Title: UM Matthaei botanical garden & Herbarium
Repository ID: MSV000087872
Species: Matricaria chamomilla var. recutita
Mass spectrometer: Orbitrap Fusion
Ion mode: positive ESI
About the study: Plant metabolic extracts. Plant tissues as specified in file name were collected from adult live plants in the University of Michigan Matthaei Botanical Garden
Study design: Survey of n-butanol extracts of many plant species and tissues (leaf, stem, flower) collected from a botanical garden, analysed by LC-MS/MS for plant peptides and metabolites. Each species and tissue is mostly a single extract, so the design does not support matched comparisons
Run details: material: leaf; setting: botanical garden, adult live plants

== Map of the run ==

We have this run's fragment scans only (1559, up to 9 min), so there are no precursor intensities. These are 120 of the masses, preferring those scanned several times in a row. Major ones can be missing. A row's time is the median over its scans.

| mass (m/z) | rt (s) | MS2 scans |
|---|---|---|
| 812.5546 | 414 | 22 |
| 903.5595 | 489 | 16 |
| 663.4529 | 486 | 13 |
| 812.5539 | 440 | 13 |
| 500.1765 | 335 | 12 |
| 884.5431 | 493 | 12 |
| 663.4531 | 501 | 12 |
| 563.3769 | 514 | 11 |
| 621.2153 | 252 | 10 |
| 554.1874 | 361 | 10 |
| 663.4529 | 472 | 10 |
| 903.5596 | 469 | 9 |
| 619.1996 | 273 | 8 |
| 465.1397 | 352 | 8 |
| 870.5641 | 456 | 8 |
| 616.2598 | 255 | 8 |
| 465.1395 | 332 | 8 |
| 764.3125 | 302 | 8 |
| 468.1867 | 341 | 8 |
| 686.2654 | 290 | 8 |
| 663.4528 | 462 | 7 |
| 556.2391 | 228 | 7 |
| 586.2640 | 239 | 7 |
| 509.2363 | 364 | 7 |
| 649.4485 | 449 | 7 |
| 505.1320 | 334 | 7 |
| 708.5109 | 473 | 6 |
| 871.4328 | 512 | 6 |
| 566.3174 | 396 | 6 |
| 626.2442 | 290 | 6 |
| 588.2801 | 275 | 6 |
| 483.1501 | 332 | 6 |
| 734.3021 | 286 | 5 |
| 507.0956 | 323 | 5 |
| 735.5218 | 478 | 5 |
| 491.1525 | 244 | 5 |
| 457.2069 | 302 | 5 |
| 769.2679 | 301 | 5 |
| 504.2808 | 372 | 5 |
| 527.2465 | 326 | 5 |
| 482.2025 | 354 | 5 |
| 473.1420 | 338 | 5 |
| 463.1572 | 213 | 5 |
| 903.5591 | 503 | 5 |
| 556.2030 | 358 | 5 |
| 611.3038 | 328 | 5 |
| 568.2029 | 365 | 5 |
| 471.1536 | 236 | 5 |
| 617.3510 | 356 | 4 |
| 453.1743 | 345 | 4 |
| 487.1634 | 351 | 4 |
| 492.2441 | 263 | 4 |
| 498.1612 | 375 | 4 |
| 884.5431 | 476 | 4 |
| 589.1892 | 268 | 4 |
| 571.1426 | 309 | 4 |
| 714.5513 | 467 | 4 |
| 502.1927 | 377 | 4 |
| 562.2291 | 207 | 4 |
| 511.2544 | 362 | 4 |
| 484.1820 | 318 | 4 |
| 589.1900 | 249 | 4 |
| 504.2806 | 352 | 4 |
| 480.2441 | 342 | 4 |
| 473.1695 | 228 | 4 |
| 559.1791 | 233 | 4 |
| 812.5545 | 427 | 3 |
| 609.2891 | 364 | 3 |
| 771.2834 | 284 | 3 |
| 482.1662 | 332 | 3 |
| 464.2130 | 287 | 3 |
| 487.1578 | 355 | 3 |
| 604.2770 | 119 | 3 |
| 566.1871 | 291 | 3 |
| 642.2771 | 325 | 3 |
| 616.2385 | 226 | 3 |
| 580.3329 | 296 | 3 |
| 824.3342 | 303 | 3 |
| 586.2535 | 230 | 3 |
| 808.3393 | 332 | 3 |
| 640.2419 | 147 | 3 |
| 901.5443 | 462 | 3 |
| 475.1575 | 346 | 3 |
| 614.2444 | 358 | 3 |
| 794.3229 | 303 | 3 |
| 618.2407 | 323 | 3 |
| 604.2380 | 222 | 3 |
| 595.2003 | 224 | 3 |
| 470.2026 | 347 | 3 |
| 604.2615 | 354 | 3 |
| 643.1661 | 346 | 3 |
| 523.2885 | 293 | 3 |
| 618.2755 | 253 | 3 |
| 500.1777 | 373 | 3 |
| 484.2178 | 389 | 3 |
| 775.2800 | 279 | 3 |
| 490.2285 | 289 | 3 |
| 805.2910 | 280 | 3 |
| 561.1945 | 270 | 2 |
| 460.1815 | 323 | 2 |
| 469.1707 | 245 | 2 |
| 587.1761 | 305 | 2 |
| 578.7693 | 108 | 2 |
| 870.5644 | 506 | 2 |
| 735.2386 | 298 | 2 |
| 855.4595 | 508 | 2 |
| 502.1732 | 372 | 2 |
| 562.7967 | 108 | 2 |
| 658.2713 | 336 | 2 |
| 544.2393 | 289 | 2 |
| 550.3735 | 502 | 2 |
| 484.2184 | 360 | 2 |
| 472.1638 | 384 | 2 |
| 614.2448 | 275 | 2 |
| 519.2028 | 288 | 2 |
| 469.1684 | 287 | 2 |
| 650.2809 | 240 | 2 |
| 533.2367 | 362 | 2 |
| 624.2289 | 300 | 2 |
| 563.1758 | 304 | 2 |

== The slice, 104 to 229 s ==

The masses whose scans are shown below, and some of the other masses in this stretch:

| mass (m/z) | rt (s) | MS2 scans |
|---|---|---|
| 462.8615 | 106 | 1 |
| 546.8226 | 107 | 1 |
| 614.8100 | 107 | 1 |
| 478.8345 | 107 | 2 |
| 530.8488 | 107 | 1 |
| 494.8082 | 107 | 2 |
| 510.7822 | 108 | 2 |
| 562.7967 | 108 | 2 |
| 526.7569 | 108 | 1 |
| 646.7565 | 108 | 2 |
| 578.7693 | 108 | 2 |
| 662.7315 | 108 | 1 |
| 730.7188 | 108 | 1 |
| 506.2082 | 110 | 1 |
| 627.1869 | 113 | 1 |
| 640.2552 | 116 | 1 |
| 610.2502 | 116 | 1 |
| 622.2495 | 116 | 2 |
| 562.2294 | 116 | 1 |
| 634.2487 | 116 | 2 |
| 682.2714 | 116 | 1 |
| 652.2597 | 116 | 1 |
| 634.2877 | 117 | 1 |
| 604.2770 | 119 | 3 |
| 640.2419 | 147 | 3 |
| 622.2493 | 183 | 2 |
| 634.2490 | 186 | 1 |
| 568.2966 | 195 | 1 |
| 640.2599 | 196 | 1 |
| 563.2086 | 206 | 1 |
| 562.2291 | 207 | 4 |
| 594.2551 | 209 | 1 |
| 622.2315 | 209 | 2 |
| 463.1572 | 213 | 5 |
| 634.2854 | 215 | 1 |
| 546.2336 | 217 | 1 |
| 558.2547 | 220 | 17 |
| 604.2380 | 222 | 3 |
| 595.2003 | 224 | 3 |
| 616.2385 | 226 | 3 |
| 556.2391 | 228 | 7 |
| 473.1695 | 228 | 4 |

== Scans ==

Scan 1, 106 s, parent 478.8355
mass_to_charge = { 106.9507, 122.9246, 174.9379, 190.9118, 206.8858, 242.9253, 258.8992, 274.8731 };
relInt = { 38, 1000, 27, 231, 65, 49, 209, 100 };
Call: Reads as inorganic or metal-containing ion.

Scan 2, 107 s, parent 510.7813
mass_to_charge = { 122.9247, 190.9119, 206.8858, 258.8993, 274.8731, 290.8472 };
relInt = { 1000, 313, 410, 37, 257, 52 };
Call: Reads as inorganic or metal-containing ion.

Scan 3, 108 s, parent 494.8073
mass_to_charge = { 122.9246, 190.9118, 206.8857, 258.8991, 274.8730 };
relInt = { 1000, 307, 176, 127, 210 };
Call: Reads as inorganic or metal-containing ion.

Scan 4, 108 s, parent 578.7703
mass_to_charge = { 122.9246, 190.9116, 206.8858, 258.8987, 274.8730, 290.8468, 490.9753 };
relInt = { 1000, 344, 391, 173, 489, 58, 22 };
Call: Reads as inorganic or metal-containing ion.

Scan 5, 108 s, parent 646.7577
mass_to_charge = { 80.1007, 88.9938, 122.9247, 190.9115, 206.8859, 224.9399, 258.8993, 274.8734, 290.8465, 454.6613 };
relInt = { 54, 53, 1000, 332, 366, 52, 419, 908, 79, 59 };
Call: Reads as inorganic or metal-containing ion.

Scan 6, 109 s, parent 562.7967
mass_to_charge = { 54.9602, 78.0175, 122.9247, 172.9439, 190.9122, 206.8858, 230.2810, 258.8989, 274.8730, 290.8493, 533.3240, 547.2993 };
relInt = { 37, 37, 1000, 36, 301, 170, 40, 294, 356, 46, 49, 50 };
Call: Reads as inorganic or metal-containing ion.

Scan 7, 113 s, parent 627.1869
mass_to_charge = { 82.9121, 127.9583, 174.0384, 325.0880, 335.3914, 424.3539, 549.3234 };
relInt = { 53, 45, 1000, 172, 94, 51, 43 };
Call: Tentative formulas, best first: C31H30F3N4O5S+ 0.12. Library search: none.

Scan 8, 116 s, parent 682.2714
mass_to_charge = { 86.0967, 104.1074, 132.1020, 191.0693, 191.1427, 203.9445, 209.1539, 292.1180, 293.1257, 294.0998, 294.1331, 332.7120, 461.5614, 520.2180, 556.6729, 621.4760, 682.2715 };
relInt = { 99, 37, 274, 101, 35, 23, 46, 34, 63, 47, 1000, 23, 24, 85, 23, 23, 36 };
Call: By mass alone: 132.1020 C6H14NO2+, 86.0967 C5H12N+. Formula: undetermined. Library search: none.

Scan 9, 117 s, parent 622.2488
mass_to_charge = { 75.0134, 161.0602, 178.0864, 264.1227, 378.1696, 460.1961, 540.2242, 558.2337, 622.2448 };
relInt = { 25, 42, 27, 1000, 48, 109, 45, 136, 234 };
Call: Tentative composition C30H40NO13+.
Peaks:
161.0602: C10H9O2+
264.1227: C14H18NO4+
378.1696: C23H24NO4+
460.1961: C24H30NO8+ (loss of C6H10O5)
540.2242: C29H34NO9+
558.2337: C29H36NO10+ (loss of CH2O2 + H2O)
622.2448: precursor

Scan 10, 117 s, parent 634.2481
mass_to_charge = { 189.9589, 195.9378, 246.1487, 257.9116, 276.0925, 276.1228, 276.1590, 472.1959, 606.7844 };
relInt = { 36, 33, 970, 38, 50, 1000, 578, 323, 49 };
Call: Tentative composition C29H41NNaO13+. This ion alone may not settle the call.
Peaks:
246.1487: C15H20NO2+
276.0925: C7H18NO10+
276.1228: C15H18NO4+
276.1590: C16H22NO3+

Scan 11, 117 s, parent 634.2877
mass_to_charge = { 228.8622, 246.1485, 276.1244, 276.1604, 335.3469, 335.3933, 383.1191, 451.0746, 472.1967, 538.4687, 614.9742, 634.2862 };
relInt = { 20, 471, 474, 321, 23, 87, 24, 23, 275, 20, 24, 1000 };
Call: Tentative formulas, best first: C32H44NO12+ 0.15. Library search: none.

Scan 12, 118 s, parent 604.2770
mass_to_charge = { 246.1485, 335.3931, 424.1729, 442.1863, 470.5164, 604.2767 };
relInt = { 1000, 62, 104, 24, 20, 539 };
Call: Tentative formulas, best first: C31H42NO11+ 0.16. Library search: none.

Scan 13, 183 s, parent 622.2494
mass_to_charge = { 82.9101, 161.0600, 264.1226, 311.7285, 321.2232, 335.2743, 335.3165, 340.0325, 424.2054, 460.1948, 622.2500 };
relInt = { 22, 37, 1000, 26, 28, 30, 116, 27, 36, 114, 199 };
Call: Tentative composition C30H40NO13+.
Peaks:
264.1226: C14H18NO4+
622.2500: precursor

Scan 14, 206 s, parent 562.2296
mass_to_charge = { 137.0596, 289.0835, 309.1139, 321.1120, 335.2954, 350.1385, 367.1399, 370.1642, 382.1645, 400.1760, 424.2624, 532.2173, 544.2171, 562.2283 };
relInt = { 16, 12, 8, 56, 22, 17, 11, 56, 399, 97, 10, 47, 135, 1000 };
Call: C28H36NO11+; most likely C28H35NO11 as [M+H]+. No structure assigned.
Peaks:
137.0596: C8H9O2+
321.1120: C20H17O4+
350.1385: C21H20NO4+
370.1642: C21H24NO5+ (loss of C7H12O6)
382.1645: C22H24NO5+ (loss of C6H12O6)
400.1760: C22H26NO6+ (loss of C6H10O5)
532.2173: C27H34NO10+ (loss of CH2O)
544.2171: C28H34NO10+ (loss of H2O)
562.2283: precursor

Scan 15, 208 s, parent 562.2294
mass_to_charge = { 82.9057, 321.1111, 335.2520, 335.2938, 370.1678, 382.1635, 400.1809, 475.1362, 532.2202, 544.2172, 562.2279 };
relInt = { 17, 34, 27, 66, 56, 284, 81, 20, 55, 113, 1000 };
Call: C28H36NO11+; most likely C28H35NO11 as [M+H]+. No structure assigned.
Peaks:
321.1111: C20H17O4+
382.1635: C22H24NO5+ (loss of C6H12O6)
532.2202: C27H34NO10+ (loss of CH2O)
544.2172: C28H34NO10+ (loss of H2O)
562.2279: precursor

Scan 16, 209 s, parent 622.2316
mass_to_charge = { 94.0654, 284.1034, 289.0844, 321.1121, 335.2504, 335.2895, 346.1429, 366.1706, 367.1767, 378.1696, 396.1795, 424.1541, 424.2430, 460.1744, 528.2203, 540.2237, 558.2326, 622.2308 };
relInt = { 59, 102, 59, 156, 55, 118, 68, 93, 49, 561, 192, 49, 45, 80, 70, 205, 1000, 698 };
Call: Tentative formulas, best first: C30H40NO11S+ 0.57. Assuming C30H40NO11S+: fragment formulas: 558.2326 C29H36NO10+, 540.2237 C29H34NO9+, 460.1744 C27H26NO6+, 424.1541 C27H22NO4+, 378.1696 C23H24NO4+, 367.1767 C19H27O7+, 366.1706 C22H24NO4+, 346.1429 C22H20NO3+, 321.1121 C20H17O4+, 94.0654 C6H8N+. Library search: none.

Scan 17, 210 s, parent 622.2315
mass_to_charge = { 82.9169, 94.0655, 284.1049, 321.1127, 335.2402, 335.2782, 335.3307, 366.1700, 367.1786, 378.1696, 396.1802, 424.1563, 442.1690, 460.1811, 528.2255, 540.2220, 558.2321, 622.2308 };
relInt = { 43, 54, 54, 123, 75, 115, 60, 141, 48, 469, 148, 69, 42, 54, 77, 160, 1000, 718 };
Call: Tentative formulas, best first: C30H40NO11S+ 0.51. Assuming C30H40NO11S+: assigned ions: 558.2321 C29H36NO10+, 540.2220 C29H34NO9+, 378.1696 C23H24NO4+, 367.1786 C16H31O7S+, 366.1700 C22H24NO4+, 335.2402 C21H35OS+, 321.1127 C20H17O4+. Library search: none.

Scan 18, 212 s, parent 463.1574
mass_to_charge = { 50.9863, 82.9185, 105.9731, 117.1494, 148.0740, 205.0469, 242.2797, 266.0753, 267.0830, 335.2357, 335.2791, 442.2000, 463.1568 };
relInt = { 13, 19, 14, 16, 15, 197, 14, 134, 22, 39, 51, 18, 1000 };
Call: Tentatively COc1cc(C(O)C(CO)Oc2c(OC)cc(C(O)C(O)CO)cc2OC)ccc1O (C21H28O10, [M+Na]+). This scan alone may not settle the call.
Ranked candidates for C21H28O10 [M+Na]+:
COc1cc(C(O)C(CO)Oc2c(OC)cc(C(O)C(O)CO)cc2OC)ccc1O, p=0.58
other, p=0.42
Peaks:
205.0469: C9H10NaO4+
266.0753: C11H15NaO6+•
267.0830: C11H16NaO6+ (loss of C10H12O4)
463.1568: precursor

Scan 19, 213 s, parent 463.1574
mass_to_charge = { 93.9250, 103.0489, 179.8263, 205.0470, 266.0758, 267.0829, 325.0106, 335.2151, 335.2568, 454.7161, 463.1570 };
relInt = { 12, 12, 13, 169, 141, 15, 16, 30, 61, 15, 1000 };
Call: Tentatively COc1cc(C(O)C(CO)Oc2c(OC)cc(C(O)C(O)CO)cc2OC)ccc1O (C21H28O10, [M+Na]+). This scan alone may not settle the call.
Ranked candidates for C21H28O10 [M+Na]+:
COc1cc(C(O)C(CO)Oc2c(OC)cc(C(O)C(O)CO)cc2OC)ccc1O, p=0.58
other, p=0.42
Peaks:
205.0470: C9H10NaO4+
266.0758: C11H15NaO6+•
267.0829: C11H16NaO6+ (loss of C10H12O4)
463.1570: precursor

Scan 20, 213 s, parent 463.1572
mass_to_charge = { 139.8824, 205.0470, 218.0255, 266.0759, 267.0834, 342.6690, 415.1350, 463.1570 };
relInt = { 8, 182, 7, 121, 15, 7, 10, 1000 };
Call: Tentatively COc1cc(C(O)C(CO)Oc2c(OC)cc(C(O)C(O)CO)cc2OC)ccc1O (C21H28O10, [M+Na]+).
Ranked candidates for C21H28O10 [M+Na]+:
COc1cc(C(O)C(CO)Oc2c(OC)cc(C(O)C(O)CO)cc2OC)ccc1O, p=0.61
other, p=0.39
Peaks:
205.0470: C9H10NaO4+
266.0759: C11H15NaO6+•
267.0834: C11H16NaO6+ (loss of C10H12O4)
415.1350: C20H24NaO8+ (loss of CH4O2)
463.1570: precursor

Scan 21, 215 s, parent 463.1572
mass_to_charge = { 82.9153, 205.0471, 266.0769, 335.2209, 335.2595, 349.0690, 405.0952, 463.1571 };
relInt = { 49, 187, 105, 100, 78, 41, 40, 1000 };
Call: Tentative composition C21H28NaO10+.
Peaks:
205.0471: C9H10NaO4+
266.0769: C11H15NaO6+•
463.1571: precursor

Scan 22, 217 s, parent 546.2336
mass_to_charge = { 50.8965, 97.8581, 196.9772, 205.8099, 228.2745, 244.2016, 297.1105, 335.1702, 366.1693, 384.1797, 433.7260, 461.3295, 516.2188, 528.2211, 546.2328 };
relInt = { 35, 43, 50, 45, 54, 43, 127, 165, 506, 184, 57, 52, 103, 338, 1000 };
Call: Mass differences fit C6H10O5 to 384.1797, C6H12O6 to 366.1693. Tentative formulas, best first: C26H37NNaO10+ 0.31. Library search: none.

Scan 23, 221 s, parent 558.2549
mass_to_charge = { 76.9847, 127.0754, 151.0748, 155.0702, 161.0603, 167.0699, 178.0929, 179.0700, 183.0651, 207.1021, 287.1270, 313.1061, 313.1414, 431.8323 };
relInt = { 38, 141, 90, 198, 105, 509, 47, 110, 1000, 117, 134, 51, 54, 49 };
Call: Tentative composition C26H40NO12+.
Peaks:
127.0754: C7H11O2+
151.0748: C9H11O2+
155.0702: C8H11O3+
161.0603: C10H9O2+
167.0699: C9H11O3+
179.0700: C10H11O3+
183.0651: C9H11O4+
207.1021: C12H15O3+
287.1270: C17H19O4+

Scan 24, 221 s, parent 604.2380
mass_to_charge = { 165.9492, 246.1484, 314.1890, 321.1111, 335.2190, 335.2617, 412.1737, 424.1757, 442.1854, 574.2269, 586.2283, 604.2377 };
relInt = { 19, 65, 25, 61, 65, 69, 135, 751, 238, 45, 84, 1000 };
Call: Tentative composition C30H38NO12+.
Peaks:
246.1484: C15H20NO2+
321.1111: C20H17O4+
424.1757: C24H26NO6+ (loss of C6H12O6)
442.1854: C24H28NO7+ (loss of C6H10O5)
574.2269: C29H36NO11+ (loss of CH2O)
586.2283: C30H36NO11+ (loss of H2O)
604.2377: precursor

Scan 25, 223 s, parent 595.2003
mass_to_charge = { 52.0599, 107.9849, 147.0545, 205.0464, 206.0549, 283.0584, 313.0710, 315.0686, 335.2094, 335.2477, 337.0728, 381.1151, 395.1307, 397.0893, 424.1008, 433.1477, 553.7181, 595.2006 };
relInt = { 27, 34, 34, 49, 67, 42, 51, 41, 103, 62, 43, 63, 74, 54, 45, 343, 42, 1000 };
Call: Tentative composition C26H36NaO14+.
Peaks:
205.0464: C9H10NaO4+
206.0549: C9H11NaO4+•
283.0584: C14H12NaO5+
313.0710: C17H13O6+
315.0686: C11H16NaO9+
337.0728: C10H18NaO11+
381.1151: C16H22NaO9+
395.1307: C17H24NaO9+
424.1008: C19H20O11+•
433.1477: C20H26NaO9+ (loss of C6H10O5)
595.2006: precursor

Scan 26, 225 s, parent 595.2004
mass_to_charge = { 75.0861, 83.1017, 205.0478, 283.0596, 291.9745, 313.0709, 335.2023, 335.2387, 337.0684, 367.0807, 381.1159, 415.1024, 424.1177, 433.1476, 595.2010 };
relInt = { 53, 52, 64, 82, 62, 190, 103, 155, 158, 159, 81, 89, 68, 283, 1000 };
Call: Tentative composition C26H36NaO14+.
Peaks:
205.0478: C9H10NaO4+
283.0596: C16H11O5+
313.0709: C17H13O6+
335.2023: C23H27O2+
381.1159: C16H22NaO9+
415.1024: C19H20NaO9+ (loss of C7H16O5)
433.1476: C20H26NaO9+ (loss of C6H10O5)
595.2010: precursor

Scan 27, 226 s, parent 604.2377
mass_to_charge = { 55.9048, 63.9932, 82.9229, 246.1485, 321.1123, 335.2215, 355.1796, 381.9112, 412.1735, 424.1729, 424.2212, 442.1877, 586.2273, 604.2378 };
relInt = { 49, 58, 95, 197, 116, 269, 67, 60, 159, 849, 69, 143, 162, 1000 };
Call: Tentative composition C30H38NO12+.
Peaks:
246.1485: C15H20NO2+
321.1123: C20H17O4+
335.2215: C20H31O4+
412.1735: C20H28O9+•
424.1729: C21H28O9+•
442.1877: C24H28NO7+ (loss of C6H10O5)
586.2273: C30H36NO11+ (loss of H2O)
604.2378: precursor

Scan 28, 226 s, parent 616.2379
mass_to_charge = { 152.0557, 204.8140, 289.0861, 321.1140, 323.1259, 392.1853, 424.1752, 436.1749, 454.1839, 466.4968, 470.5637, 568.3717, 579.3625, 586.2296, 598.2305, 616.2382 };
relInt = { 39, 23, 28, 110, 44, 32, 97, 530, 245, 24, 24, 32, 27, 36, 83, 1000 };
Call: Tentative composition C31H38NO12+.
Peaks:
152.0557: C4H10NO5+
289.0861: C19H13O3+
321.1140: C20H17O4+
392.1853: C24H26NO4+
424.1752: C24H26NO6+ (loss of C7H12O6)
436.1749: C25H26NO6+ (loss of C6H12O6)
454.1839: C22H30O10+•
586.2296: C30H36NO11+ (loss of CH2O)
598.2305: C31H36NO11+ (loss of H2O)
616.2382: precursor

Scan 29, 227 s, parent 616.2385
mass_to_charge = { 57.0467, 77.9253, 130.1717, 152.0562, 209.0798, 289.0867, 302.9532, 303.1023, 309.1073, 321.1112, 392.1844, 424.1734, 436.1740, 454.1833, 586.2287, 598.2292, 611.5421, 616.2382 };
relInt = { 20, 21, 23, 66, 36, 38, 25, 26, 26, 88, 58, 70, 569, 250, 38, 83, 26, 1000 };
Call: Tentative composition C31H38NO12+.
Peaks:
152.0562: C4H10NO5+
289.0867: C19H13O3+
303.1023: C20H15O3+
321.1112: C20H17O4+
392.1844: C24H26NO4+
424.1734: C21H28O9+•
436.1740: C25H26NO6+ (loss of C6H12O6)
454.1833: C22H30O10+•
586.2287: C30H36NO11+ (loss of CH2O)
598.2292: C31H36NO11+ (loss of H2O)
616.2382: precursor

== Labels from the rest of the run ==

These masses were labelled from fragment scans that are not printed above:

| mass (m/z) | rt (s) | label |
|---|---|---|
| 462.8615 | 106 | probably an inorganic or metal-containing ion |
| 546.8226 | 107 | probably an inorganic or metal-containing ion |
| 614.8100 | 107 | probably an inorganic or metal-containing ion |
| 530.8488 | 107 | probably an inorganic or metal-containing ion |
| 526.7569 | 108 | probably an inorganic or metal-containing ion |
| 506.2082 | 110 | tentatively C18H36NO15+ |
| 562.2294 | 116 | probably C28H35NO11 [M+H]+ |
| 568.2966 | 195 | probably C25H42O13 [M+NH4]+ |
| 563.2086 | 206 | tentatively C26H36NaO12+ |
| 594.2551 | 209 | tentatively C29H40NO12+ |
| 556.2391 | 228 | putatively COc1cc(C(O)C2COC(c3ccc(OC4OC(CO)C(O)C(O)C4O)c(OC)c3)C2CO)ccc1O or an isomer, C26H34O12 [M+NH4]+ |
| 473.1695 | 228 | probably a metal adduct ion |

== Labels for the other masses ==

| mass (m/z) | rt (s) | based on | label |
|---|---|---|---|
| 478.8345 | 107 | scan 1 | probably an inorganic or metal-containing ion |
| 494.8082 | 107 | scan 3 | probably an inorganic or metal-containing ion |
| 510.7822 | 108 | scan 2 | probably an inorganic or metal-containing ion |
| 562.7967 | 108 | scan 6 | probably an inorganic or metal-containing ion |
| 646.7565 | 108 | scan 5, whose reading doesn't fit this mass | unassigned |
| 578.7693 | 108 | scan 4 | probably an inorganic or metal-containing ion |
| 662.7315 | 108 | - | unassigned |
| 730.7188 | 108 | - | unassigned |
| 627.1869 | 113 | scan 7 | unassigned |
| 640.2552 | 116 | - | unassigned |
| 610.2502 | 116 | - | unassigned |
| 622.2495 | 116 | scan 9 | tentatively C30H40NO13+ |
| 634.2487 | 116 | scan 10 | tentatively C29H41NNaO13+ |
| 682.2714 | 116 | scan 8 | unassigned |
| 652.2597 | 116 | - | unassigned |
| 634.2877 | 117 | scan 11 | unassigned |
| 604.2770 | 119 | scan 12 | unassigned |
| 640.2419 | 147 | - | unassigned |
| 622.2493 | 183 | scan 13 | tentatively C30H40NO13+ |
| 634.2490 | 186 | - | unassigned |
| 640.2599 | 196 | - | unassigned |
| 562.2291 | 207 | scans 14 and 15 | probably C28H35NO11 [M+H]+ |
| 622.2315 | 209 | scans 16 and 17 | unassigned |
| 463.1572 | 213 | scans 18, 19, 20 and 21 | tentatively COc1cc(C(O)C(CO)Oc2c(OC)cc(C(O)C(O)CO)cc2OC)ccc1O, C21H28O10 [M+Na]+ |
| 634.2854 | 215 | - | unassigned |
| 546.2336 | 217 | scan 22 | unassigned |
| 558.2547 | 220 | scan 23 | tentatively C26H40NO12+ |
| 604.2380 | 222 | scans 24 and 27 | tentatively C30H38NO12+ |
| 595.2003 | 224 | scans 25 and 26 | tentatively C26H36NaO14+ |
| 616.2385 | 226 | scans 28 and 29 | tentatively C31H38NO12+ |